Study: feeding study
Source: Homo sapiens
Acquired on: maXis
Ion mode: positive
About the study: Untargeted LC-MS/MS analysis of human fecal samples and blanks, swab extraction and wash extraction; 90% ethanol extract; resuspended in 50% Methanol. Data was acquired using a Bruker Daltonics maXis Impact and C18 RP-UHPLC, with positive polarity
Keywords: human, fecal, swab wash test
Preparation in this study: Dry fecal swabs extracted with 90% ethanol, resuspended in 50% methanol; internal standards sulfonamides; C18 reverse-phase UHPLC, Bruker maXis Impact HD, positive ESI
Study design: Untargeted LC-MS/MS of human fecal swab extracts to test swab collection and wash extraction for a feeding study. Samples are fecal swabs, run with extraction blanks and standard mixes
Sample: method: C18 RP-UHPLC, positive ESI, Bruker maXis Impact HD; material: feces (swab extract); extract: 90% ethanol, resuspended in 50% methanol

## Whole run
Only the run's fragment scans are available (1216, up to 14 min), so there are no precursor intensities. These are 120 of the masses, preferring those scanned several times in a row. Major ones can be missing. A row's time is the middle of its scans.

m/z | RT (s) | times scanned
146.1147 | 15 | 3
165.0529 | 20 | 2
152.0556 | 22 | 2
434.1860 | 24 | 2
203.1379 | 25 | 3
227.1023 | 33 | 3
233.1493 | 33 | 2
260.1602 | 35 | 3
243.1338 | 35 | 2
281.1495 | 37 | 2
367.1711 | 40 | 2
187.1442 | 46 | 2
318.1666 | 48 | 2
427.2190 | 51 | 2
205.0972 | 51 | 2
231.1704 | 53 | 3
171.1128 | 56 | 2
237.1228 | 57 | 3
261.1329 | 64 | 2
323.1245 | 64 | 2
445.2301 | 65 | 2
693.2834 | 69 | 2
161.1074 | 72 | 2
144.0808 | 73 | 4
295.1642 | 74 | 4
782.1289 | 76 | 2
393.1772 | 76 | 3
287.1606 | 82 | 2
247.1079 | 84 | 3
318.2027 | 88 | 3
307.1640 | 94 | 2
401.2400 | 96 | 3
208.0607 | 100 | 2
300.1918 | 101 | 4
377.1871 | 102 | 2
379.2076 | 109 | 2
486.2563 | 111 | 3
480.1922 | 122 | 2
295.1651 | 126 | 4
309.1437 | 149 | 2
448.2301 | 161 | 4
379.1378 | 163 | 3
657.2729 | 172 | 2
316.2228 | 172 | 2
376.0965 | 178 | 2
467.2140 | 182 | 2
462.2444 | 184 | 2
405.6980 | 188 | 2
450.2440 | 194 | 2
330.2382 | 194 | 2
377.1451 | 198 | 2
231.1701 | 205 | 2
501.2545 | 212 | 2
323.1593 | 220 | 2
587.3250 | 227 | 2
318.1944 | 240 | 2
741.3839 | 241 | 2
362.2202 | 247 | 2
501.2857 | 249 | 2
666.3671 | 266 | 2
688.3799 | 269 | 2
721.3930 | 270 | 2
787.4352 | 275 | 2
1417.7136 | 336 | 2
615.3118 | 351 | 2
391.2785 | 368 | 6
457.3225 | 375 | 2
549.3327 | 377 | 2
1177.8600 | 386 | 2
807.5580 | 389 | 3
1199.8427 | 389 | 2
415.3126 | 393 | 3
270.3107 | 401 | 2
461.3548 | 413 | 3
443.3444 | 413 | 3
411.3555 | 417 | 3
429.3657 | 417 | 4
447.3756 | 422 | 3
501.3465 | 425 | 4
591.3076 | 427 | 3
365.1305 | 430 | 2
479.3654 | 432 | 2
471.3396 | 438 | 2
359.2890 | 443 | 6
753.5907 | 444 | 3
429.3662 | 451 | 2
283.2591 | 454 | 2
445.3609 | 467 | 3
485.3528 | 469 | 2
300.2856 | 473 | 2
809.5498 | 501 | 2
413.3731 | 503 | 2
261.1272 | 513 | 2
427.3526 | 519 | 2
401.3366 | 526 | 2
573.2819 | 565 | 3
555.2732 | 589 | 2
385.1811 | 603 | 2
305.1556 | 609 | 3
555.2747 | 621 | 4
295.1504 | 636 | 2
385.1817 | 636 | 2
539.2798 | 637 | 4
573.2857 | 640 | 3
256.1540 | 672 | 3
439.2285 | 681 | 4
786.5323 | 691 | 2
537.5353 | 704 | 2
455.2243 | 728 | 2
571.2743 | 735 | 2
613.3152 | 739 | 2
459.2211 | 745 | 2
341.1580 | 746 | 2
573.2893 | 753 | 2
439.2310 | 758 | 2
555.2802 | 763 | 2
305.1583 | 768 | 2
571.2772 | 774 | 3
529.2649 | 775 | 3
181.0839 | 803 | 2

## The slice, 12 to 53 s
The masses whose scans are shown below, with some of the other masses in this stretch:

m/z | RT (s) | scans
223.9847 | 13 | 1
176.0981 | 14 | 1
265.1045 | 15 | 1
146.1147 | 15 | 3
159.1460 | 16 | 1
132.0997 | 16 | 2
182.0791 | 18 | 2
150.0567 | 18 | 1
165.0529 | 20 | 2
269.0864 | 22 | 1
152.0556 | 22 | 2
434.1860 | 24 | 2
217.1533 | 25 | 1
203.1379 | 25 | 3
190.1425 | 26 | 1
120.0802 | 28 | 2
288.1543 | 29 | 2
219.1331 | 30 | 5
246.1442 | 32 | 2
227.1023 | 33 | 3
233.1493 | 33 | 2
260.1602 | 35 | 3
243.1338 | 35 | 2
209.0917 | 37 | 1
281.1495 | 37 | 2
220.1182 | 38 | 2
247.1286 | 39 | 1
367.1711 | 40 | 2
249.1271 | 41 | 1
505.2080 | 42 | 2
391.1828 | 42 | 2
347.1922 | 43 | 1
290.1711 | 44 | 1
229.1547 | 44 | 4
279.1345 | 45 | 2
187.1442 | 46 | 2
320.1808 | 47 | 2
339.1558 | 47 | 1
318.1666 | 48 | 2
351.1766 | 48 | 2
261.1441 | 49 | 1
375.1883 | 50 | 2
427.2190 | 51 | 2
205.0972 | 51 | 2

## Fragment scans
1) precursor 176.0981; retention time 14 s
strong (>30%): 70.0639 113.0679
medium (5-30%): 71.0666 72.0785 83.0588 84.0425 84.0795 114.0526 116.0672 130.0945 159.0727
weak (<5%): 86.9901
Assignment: Formula: undetermined. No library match.

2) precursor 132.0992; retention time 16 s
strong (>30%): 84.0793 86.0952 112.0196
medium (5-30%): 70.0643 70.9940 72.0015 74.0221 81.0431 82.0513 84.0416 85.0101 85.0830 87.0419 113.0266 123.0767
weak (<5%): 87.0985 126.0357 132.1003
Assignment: C6H14NO2+; most likely C6H13NO2 as [M+H]+. No structure assigned.

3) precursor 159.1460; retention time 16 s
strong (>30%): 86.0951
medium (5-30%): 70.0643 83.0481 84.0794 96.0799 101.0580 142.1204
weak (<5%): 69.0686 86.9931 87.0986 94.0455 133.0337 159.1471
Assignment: Low-mass fragments fit 86.0951 C5H12N+. Commonly read as 86.0951 (leucine or isoleucine immonium), though other structures fit. Formula: undetermined. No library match.

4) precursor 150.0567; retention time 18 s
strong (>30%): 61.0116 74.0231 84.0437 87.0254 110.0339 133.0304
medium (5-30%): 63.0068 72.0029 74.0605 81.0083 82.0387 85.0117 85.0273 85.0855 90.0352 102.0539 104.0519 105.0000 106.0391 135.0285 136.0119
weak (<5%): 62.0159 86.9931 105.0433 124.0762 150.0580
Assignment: Best structure, with high confidence: Methionine, CSCCC(N)C(=O)O (C5H11NO2S, [M+H]+).
Possible structures for C5H11NO2S [M+H]+ (probability): Methionine, CSCCC(N)C(=O)O (0.94); not listed (0.06)
Fragment ions: 61.0116 C2H5S+ (C3H7NO2 lost); 74.0231 C2H4NO2+ (C3H8S lost); 74.0605 C3H8NO+ (C2H4OS lost); 84.0437 C4H6NO+; 85.0117 C4H5S+; 85.0273 C4H5O2+; 87.0254 C4H7S+ (CH5NO2 lost); 102.0539 C4H8NO2+ (CH4S lost); 104.0519 C4H10NS+ (CH2O2 lost); 105.0000 C3H5O2S+ (C2H7N lost); 133.0304 C5H9O2S+ (NH3 lost); 150.0580 precursor

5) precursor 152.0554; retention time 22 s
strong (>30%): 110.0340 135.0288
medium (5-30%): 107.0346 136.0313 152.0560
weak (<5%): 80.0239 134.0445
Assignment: Level 2: guanine | C5H5N5O | [M+H]+ | Nc1nc(=O)c2[nH]cnc2[nH]1 Ambiguous: Isoguanine (Nc1nc(=O)[nH]c2nc[nH]c12) fits too. Compound class: Organoheterocyclic compounds > Imidazopyrimidines.
Fragment ions: 110.0340 C4H4N3O+ (CH2N2 lost); 135.0288 C5H3N4O+ (NH3 lost); 152.0560 precursor

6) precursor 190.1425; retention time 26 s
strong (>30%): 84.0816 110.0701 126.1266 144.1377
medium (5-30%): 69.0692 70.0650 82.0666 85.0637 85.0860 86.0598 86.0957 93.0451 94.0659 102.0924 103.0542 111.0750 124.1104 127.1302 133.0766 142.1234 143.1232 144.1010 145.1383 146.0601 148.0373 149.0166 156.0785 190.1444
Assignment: C9H20NO3+; most likely C9H19NO3 as [M+H]+. No structure assigned. Likely class: Carboxylic acids and derivatives.
Possible structures for C9H19NO3 [M+H]+ (probability): CC(C)CC(NC(C)CO)C(=O)O (0.19); CCC(C)C(NC(C)CO)C(=O)O (0.08); 2-(3-hydroxypropylamino)-4-methylpentanoic acid, CC(C)CC(NCCCO)C(=O)O (0.03); not listed (0.70)
Fragment ions: 69.0692 C5H9+; 70.0650 C4H8N+; 84.0816 C5H10N+; 85.0637 C5H9O+; 86.0598 C4H8NO+; 86.0957 C5H12N+; 94.0659 C6H8N+; 102.0924 C5H12NO+ (C4H8O2 lost); 103.0542 C8H7+; 126.1266 C8H16N+ (CH2O2 + H2O lost); 142.1234 C8H16NO+ (CH4O2 lost); 144.1010 C7H14NO2+ (C2H6O lost); 144.1377 C8H18NO+ (CH2O2 lost); 190.1444 precursor

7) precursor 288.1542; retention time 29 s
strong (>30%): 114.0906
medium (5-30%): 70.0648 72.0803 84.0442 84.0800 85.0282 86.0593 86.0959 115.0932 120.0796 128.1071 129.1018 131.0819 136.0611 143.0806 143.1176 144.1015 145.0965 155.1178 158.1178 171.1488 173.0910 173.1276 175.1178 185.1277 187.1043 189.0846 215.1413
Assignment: Best ion formula, uncertain: C12H22N3O5+.
Fragment ions: 70.0648 C4H8N+; 72.0803 C4H10N+; 84.0442 C4H6NO+; 84.0800 C5H10N+; 85.0282 C4H5O2+; 86.0593 C4H8NO+; 86.0959 C5H12N+; 114.0906 C6H12NO+; 120.0796 C8H10N+; 128.1071 C7H14NO+; 129.1018 C6H13N2O+; 131.0819 C5H11N2O2+; 136.0611 C4H10NO4+; 143.0806 C6H11N2O2+; 143.1176 C7H15N2O+; 144.1015 C7H14NO2+; 145.0965 C6H13N2O2+; 155.1178 C8H15N2O+; 158.1178 C8H16NO2+; 171.1488 C9H19N2O+; 173.0910 C7H13N2O3+; 173.1276 C8H17N2O2+; 185.1277 C9H17N2O2+

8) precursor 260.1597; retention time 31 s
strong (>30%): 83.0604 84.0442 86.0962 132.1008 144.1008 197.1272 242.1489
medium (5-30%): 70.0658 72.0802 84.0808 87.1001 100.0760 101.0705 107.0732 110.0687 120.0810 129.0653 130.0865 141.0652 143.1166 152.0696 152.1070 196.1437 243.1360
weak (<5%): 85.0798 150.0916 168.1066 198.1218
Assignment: C11H22N3O4+; most likely C11H21N3O4 as [M+H]+. No structure assigned. Likely class: Carboxylic acids and derivatives.
Fragment ions: 70.0658 C4H8N+; 72.0802 C4H10N+; 83.0604 C4H7N2+; 84.0442 C4H6NO+; 84.0808 C5H10N+; 86.0962 C5H12N+; 100.0760 C5H10NO+; 101.0705 C4H9N2O+; 120.0810 C8H10N+; 129.0653 C5H9N2O2+; 130.0865 C6H12NO2+; 132.1008 C6H14NO2+; 141.0652 C6H9N2O2+; 143.1166 C7H15N2O+; 144.1008 C7H14NO2+; 150.0916 C9H12NO+; 152.0696 C8H10NO2+; 152.1070 C9H14NO+; 196.1437 C10H18N3O+ (CH2O2 + H2O lost); 197.1272 C10H17N2O2+ (CH5NO2 lost); 242.1489 C11H20N3O3+ (H2O lost)

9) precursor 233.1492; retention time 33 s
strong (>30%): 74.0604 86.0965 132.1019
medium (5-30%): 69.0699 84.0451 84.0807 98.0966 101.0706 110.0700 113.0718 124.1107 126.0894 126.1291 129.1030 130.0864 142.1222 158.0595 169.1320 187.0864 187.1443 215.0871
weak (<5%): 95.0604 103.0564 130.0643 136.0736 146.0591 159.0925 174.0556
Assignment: C10H21N2O4+; most likely C10H20N2O4 as [M+H]+. No structure assigned. Likely class: Carboxylic acids and derivatives.
Possible structures for C10H20N2O4 [M+H]+ (probability): Thr-Ile, CCC(C)C(NC(=O)C(N)C(C)O)C(=O)O (0.18); Threonylleucine, CC(C)CC(NC(=O)C(N)C(C)O)C(=O)O (0.06); not listed (0.76)
Fragment ions: 69.0699 C5H9+; 74.0604 C3H8NO+; 84.0451 C4H6NO+; 84.0807 C5H10N+; 86.0965 C5H12N+; 95.0604 C5H7N2+; 98.0966 C6H12N+; 101.0706 C4H9N2O+; 113.0718 C5H9N2O+; 124.1107 C8H14N+; 129.1030 C6H13N2O+; 130.0643 C9H8N+; 130.0864 C6H12NO2+; 132.1019 C6H14NO2+; 142.1222 C8H16NO+ (C2H5NO3 lost); 187.1443 C9H19N2O2+ (CH2O2 lost)

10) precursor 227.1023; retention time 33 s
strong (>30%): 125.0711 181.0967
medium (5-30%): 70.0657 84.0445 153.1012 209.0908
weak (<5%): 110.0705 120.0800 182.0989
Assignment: [M+H]+ of C10H14N2O4; a weak lead is Cyclo(Pro-Glu), O=C(O)CCC1NC(=O)C2CCCN2C1=O or something close to it. Likely class: Carboxylic acids and derivatives.
Fragment ions: 70.0657 C4H8N+; 84.0445 C4H6NO+; 120.0800 C8H10N+; 125.0711 C6H9N2O+; 153.1012 C8H13N2O+ (C2H2O3 lost); 181.0967 C9H13N2O2+ (CH2O2 lost); 209.0908 C10H13N2O3+ (H2O lost)

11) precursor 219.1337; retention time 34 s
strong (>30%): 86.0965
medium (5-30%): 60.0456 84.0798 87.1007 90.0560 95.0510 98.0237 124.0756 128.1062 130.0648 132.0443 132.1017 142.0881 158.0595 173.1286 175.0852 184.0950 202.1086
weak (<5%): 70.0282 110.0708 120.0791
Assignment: C9H19N2O4+; most likely C9H18N2O4 as [M+H]+. No structure assigned. Likely class: Carboxylic acids and derivatives.
Possible structures for C9H18N2O4 [M+H]+ (probability): Serylleucine, CC(C)CC(NC(=O)C(N)CO)C(=O)O (0.18); Ser-Ile, CCC(C)C(NC(=O)C(N)CO)C(=O)O (0.06); Leu-Ser, CC(C)CC(N)C(=O)NC(CO)C(=O)O (0.03); not listed (0.73)
Fragment ions: 60.0456 C2H6NO+; 70.0282 C3H4NO+; 84.0798 C5H10N+; 86.0965 C5H12N+; 90.0560 C3H8NO2+; 98.0237 C4H4NO2+; 124.0756 C7H10NO+; 128.1062 C7H14NO+ (C2H5NO3 lost); 130.0648 C9H8N+; 132.1017 C6H14NO2+ (C3H5NO2 lost); 173.1286 C8H17N2O2+ (CH2O2 lost); 202.1086 C9H16NO4+ (NH3 lost)

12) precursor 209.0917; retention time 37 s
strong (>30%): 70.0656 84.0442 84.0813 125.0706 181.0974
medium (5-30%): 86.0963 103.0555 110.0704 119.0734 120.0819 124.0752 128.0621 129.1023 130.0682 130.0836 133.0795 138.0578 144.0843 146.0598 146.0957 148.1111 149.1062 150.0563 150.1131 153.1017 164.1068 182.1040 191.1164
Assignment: Elutes with scan 10, and the two masses fit one molecule, C10H14N2O4, as [M+H]+ there and [M+H-H2O]+ here. So this ion is probably C10H13N2O3+.
Fragment ions: 70.0656 C4H8N+; 84.0442 C4H6NO+; 84.0813 C5H10N+; 120.0819 C8H10N+ (C2H3NO3 lost); 124.0752 C7H10NO+ (C3H3NO2 lost); 125.0706 C6H9N2O+ (C4H4O2 lost); 146.0598 C9H8NO+ (CH5NO2 lost); 153.1017 C8H13N2O+ (C2O2 lost); 181.0974 C9H13N2O2+ (CO lost)

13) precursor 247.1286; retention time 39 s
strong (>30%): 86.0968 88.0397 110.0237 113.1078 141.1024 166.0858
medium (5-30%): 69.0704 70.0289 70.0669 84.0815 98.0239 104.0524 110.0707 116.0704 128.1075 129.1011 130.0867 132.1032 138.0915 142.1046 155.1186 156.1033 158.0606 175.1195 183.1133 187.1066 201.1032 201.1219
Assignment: [M+H]+ of C10H18N2O5. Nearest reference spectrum aspartylleucine, CC(C)CC(NC(=O)C(N)CC(=O)O)C(=O)O; the fit is partial, so an isomer is as likely. Belongs to Organic acids and derivatives > Carboxylic acids and derivatives.
Fragment ions: 69.0704 C5H9+; 70.0289 C3H4NO+; 84.0815 C5H10N+; 86.0968 C5H12N+; 88.0397 C3H6NO2+; 98.0239 C4H4NO2+; 110.0237 C5H4NO2+; 113.1078 C6H13N2+; 116.0704 C5H10NO2+; 129.1011 C6H13N2O+; 141.1024 C7H13N2O+; 155.1186 C8H15N2O+ (C2H4O4 lost); 166.0858 C9H12NO2+; 183.1133 C9H15N2O2+ (CH2O2 + H2O lost); 187.1066 C8H15N2O3+ (C2H4O2 lost); 201.1219 C9H17N2O3+ (CH2O2 lost)

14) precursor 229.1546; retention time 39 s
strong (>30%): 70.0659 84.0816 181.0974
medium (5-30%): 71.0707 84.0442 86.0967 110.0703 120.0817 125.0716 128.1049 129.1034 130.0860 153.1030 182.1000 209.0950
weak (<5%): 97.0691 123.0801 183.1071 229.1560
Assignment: C11H21N2O3+; most likely C11H20N2O3 as [M+H]+. No structure assigned. Likely class: Carboxylic acids and derivatives.
Fragment ions: 70.0659 C4H8N+; 84.0442 C4H6NO+; 84.0816 C5H10N+; 86.0967 C5H12N+; 120.0817 C8H10N+; 123.0801 C8H11O+; 125.0716 C6H9N2O+; 129.1034 C6H13N2O+; 130.0860 C6H12NO2+ (C5H9NO lost); 153.1030 C8H13N2O+ (C3H8O2 lost); 181.0974 C9H13N2O2+; 229.1560 precursor

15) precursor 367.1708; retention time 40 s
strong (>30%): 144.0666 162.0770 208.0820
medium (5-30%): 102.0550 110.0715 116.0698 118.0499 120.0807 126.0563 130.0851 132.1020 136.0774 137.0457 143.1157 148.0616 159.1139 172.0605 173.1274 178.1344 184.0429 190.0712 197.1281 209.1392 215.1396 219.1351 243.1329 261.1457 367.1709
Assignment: Best ion formula, uncertain: C14H27N2O9+.
Fragment ions: 102.0550 C4H8NO2+; 116.0698 C5H10NO2+; 118.0499 C4H8NO3+; 120.0807 C8H10N+; 130.0851 C6H12NO2+; 132.1020 C6H14NO2+; 144.0666 C6H10NO3+; 148.0616 C5H10NO4+; 159.1139 C7H15N2O2+; 162.0770 C6H12NO4+; 172.0605 C7H10NO4+; 173.1274 C8H17N2O2+; 190.0712 C7H12NO5+; 197.1281 C10H17N2O2+; 208.0820 C7H14NO6+; 209.1392 C9H21O5+; 215.1396 C10H19N2O3+; 219.1351 C9H19N2O4+; 243.1329 C11H19N2O4+; 261.1457 C11H21N2O5+; 367.1709 precursor

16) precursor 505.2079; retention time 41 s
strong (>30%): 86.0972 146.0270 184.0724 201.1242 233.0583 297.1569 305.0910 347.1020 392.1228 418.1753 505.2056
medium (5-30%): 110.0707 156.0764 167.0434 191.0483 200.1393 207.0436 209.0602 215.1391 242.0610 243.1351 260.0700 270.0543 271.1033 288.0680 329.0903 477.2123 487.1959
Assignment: Losses from the precursor: H2O to 487.1959, CO to 477.2123. Low-mass fragments fit 86.0972 C5H12N+. Formula: undetermined. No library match.

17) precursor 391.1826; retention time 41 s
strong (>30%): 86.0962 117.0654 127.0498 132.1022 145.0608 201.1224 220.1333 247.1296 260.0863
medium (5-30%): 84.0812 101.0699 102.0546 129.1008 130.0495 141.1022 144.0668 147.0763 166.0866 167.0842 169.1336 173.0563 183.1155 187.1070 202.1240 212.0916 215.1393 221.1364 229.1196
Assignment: Low-mass fragments fit 130.0495 C5H8NO3+, 102.0546 C4H8NO2+, 101.0699 C4H9N2O+, 86.0962 C5H12N+, 84.0812 C5H10N+. Commonly read as 86.0962 (leucine or isoleucine immonium), though other structures fit. Ranked ion formulas (unconfirmed): C15H27N4O8+, score 0.10. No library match.

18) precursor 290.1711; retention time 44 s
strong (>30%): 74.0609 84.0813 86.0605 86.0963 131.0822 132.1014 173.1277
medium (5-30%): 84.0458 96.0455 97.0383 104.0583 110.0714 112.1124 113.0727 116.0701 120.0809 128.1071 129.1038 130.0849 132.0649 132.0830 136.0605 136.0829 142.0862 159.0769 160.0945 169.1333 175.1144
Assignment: C12H24N3O5+; most likely C12H23N3O5 as [M+H]+. No structure assigned.
Possible structures for C12H23N3O5 [M+H]+ (probability): Ser-Ala-Ile, CCC(C)C(NC(=O)C(C)NC(=O)C(N)CO)C(=O)O (0.08); Gly-Thr-Leu, CC(C)CC(NC(=O)C(NC(=O)CN)C(C)O)C(=O)O (0.05); not listed (0.87)
Fragment ions: 74.0609 C3H8NO+; 84.0813 C5H10N+; 86.0605 C4H8NO+; 86.0963 C5H12N+; 96.0455 C5H6NO+; 97.0383 C4H5N2O+; 110.0714 C5H8N3+; 112.1124 C7H14N+; 116.0701 C5H10NO2+; 120.0809 C8H10N+; 128.1071 C7H14NO+; 130.0849 C6H12NO2+; 131.0822 C5H11N2O2+; 132.0649 C5H10NO3+; 132.1014 C6H14NO2+; 136.0605 C4H10NO4+; 142.0862 C7H12NO2+; 159.0769 C6H11N2O3+; 169.1333 C9H17N2O+; 173.1277 C8H17N2O2+

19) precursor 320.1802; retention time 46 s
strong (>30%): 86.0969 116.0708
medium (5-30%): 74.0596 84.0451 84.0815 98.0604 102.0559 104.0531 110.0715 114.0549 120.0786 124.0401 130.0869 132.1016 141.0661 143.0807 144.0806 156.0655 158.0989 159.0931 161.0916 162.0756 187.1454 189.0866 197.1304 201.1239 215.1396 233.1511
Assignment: C13H26N3O6+; most likely C13H25N3O6 as [M+H]+. No structure assigned.
Possible structures for C13H25N3O6 [M+H]+ (probability): Ser-Thr-Ile, CCC(C)C(NC(=O)C(NC(=O)C(N)CO)C(C)O)C(=O)O (0.14); Ser-Thr-Leu, CC(C)CC(NC(=O)C(NC(=O)C(N)CO)C(C)O)C(=O)O (0.10); not listed (0.76)
Fragment ions: 74.0596 C3H8NO+; 84.0451 C4H6NO+; 84.0815 C5H10N+; 86.0969 C5H12N+; 98.0604 C5H8NO+; 102.0559 C4H8NO2+; 110.0715 C5H8N3+; 114.0549 C5H8NO2+; 116.0708 C5H10NO2+; 124.0401 C6H6NO2+; 130.0869 C6H12NO2+; 132.1016 C6H14NO2+; 141.0661 C6H9N2O2+; 143.0807 C6H11N2O2+; 144.0806 C10H10N+; 156.0655 C7H10NO3+; 161.0916 C6H13N2O3+; 162.0756 C6H12NO4+; 187.1454 C9H19N2O2+; 189.0866 C7H13N2O4+; 201.1239 C9H17N2O3+; 215.1396 C10H19N2O3+; 233.1511 C10H21N2O4+ (C3H5NO2 lost)

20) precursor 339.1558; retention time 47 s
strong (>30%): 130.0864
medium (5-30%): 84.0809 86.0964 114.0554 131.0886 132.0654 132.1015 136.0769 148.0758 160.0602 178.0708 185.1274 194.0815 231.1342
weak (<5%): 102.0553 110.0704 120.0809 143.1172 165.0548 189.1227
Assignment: C16H23N2O6+; most likely C16H22N2O6 as [M+H]+. No structure assigned.
Possible structures for C16H22N2O6 [M+H]+ (probability): CC(C)C(NC(=O)CNC(Cc1ccc(O)cc1)C(=O)O)C(=O)O (0.10); not listed (0.90)
Fragment ions: 84.0809 C5H10N+; 86.0964 C5H12N+; 102.0553 C4H8NO2+; 114.0554 C5H8NO2+; 120.0809 C8H10N+; 130.0864 C6H12NO2+; 132.0654 C5H10NO3+; 132.1015 C6H14NO2+; 136.0769 C8H10NO+; 143.1172 C7H15N2O+; 148.0758 C9H10NO+; 160.0602 C6H10NO4+; 165.0548 C9H9O3+; 178.0708 C6H12NO5+; 185.1274 C9H17N2O2+; 189.1227 C8H17N2O3+; 194.0815 C10H12NO3+; 231.1342 C10H19N2O4+

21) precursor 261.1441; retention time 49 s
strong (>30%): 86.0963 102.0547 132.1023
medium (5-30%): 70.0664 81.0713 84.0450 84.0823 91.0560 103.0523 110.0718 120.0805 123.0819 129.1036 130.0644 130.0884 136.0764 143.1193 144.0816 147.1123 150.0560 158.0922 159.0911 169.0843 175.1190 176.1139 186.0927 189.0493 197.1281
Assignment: Best ion formula, uncertain: C11H21N2O5+. Likely class: Carboxylic acids and derivatives.
Possible structures for C11H20N2O5 [M+H]+ (probability): Glu-Leu, CC(C)CC(NC(=O)C(N)CCC(=O)O)C(=O)O (0.16); not listed (0.84)
Fragment ions: 84.0450 C4H6NO+; 86.0963 C5H12N+; 102.0547 C4H8NO2+; 120.0805 C8H10N+; 130.0644 C9H8N+; 132.1023 C6H14NO2+; 136.0764 C8H10NO+; 144.0816 C10H10N+; 147.1123 C6H15N2O2+; 150.0560 C8H8NO2+; 159.0911 C10H11N2+; 189.0493 C6H9N2O5+ (C5H12 lost); 197.1281 C10H17N2O2+ (CH2O2 + H2O lost)

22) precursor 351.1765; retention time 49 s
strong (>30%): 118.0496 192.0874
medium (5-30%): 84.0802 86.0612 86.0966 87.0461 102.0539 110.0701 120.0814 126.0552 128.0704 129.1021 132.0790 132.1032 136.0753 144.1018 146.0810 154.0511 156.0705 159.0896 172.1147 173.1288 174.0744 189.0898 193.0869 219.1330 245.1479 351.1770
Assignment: Best ion formula, uncertain: C14H27N2O8+. A better scan would help confirm this.
Fragment ions: 84.0802 C5H10N+; 86.0612 C4H8NO+; 86.0966 C5H12N+; 102.0539 C4H8NO2+; 118.0496 C4H8NO3+; 120.0814 C8H10N+; 126.0552 C6H8NO2+; 128.0704 C6H10NO2+; 129.1021 C6H13N2O+; 136.0753 C8H10NO+; 144.1018 C7H14NO2+; 146.0810 C6H12NO3+; 154.0511 C7H8NO3+; 173.1288 C8H17N2O2+; 189.0898 C12H13O2+; 192.0874 C7H14NO5+; 193.0869 C11H13O3+; 219.1330 C9H19N2O4+; 245.1479 C11H21N2O4+; 351.1770 precursor

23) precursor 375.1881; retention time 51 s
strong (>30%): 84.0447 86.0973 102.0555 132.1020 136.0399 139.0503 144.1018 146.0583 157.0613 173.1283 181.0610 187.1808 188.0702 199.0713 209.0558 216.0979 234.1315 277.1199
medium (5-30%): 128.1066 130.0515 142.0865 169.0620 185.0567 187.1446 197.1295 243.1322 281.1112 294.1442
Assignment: C15H27N4O7+; most likely C15H26N4O7 as [M+H]+. No structure assigned. A better scan would help confirm this.
Possible structures for C15H26N4O7 [M+H]+ (probability): Glu-Asn-Leu, CC(C)CC(NC(=O)C(CC(N)=O)NC(=O)C(N)CCC(=O)O)C(=O)O (0.06); Asn-Glu-Ile, CCC(C)C(NC(=O)C(CCC(=O)O)NC(=O)C(N)CC(N)=O)C(=O)O (0.06); not listed (0.88)
Fragment ions: 84.0447 C4H6NO+; 86.0973 C5H12N+; 102.0555 C4H8NO2+; 128.1066 C7H14NO+; 132.1020 C6H14NO2+; 136.0399 C7H6NO2+; 139.0503 C6H7N2O2+; 142.0865 C7H12NO2+; 144.1018 C7H14NO2+; 157.0613 C6H9N2O3+; 169.0620 C7H9N2O3+; 173.1283 C8H17N2O2+; 181.0610 C8H9N2O3+; 185.0567 C7H9N2O4+; 187.1446 C9H19N2O2+; 187.1808 C10H23N2O+; 188.0702 C11H10NO2+; 197.1295 C10H17N2O2+; 199.0713 C8H11N2O4+; 216.0979 C8H14N3O4+; 243.1322 C11H19N2O4+; 277.1199 C14H17N2O4+; 294.1442 C14H20N3O4+

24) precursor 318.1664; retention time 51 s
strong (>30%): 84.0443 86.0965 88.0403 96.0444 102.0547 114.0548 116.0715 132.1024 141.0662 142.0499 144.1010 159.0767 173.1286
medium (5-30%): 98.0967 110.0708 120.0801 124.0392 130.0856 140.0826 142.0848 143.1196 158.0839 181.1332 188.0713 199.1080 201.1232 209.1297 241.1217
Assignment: C13H24N3O6+; most likely C13H23N3O6 as [M+H]+. No structure assigned.
Possible structures for C13H23N3O6 [M+H]+ (probability): Gly-Glu-Leu, CC(C)CC(NC(=O)C(CCC(=O)O)NC(=O)CN)C(=O)O (0.11); Gly-Glu-Ile, CCC(C)C(NC(=O)C(CCC(=O)O)NC(=O)CN)C(=O)O (0.08); not listed (0.81)
Fragment ions: 84.0443 C4H6NO+; 86.0965 C5H12N+; 88.0403 C3H6NO2+; 96.0444 C5H6NO+; 98.0967 C6H12N+; 102.0547 C4H8NO2+; 110.0708 C5H8N3+; 114.0548 C5H8NO2+; 116.0715 C5H10NO2+; 120.0801 C8H10N+; 124.0392 C6H6NO2+; 130.0856 C6H12NO2+; 132.1024 C6H14NO2+; 140.0826 C6H10N3O+; 141.0662 C6H9N2O2+; 142.0499 C6H8NO3+; 144.1010 C7H14NO2+; 159.0767 C6H11N2O3+; 173.1286 C8H17N2O2+; 181.1332 C10H17N2O+; 188.0713 C11H10NO2+; 199.1080 C9H15N2O3+; 201.1232 C9H17N2O3+; 209.1297 C11H17N2O2+

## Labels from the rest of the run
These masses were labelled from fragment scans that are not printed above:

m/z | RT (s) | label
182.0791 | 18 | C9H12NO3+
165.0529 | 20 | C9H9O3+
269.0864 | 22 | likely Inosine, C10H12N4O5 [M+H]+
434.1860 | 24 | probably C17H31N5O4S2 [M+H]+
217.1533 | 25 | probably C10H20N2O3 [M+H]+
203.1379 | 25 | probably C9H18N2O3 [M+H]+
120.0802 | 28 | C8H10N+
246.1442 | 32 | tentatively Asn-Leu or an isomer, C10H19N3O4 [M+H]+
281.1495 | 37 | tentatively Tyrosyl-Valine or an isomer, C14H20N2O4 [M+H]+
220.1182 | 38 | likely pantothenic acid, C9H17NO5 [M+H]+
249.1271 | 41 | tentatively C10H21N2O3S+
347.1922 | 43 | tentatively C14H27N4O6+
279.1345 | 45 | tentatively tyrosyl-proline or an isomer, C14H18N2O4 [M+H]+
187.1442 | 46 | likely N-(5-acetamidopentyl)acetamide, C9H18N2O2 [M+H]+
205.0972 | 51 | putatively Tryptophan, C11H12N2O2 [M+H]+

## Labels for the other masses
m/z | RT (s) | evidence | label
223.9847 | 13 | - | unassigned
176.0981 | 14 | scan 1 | unassigned
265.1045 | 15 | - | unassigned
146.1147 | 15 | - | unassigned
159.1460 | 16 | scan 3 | unassigned
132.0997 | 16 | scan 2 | probably C6H13NO2 [M+H]+
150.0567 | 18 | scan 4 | Methionine, C5H11NO2S [M+H]+
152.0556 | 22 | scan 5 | putatively guanine or an isomer, C5H5N5O [M+H]+
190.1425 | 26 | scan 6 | probably C9H19NO3 [M+H]+
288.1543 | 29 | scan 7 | tentatively C12H22N3O5+
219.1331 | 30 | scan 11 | probably C9H18N2O4 [M+H]+
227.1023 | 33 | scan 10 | tentatively Cyclo(Pro-Glu) or an isomer, C10H14N2O4 [M+H]+
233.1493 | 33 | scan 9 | probably C10H20N2O4 [M+H]+
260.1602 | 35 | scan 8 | probably C11H21N3O4 [M+H]+
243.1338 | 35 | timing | probably [M+H-NH3]+ of the molecule that gives 260.1602 (C11H21N3O4)
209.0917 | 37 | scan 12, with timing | probably [M+H-H2O]+ of the molecule that gives 227.1023 (tentatively Cyclo(Pro-Glu) or an isomer)
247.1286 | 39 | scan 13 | tentatively aspartylleucine or an isomer, C10H18N2O5 [M+H]+
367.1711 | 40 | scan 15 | tentatively C14H27N2O9+
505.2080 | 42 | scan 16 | unassigned
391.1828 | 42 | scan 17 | unassigned
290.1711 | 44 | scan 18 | probably C12H23N3O5 [M+H]+
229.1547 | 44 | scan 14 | probably C11H20N2O3 [M+H]+
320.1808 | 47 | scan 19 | probably C13H25N3O6 [M+H]+
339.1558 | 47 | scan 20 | probably C16H22N2O6 [M+H]+
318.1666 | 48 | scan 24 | probably C13H23N3O6 [M+H]+
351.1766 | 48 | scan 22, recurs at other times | tentatively C14H27N2O8+ (perhaps background, or a peak's tail)
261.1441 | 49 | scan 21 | tentatively C11H21N2O5+
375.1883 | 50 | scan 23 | probably C15H26N4O7 [M+H]+
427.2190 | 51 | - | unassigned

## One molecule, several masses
- At 33 s, 2 masses probably come from one molecule, tentatively Cyclo(Pro-Glu) or an isomer (C10H14N2O4): 227.1023 [M+H]+ and 209.0917 [M+H-H2O]+.
- At 35 s, 2 masses probably come from one molecule, C11H21N3O4: 260.1602 [M+H]+ and 243.1338 [M+H-NH3]+.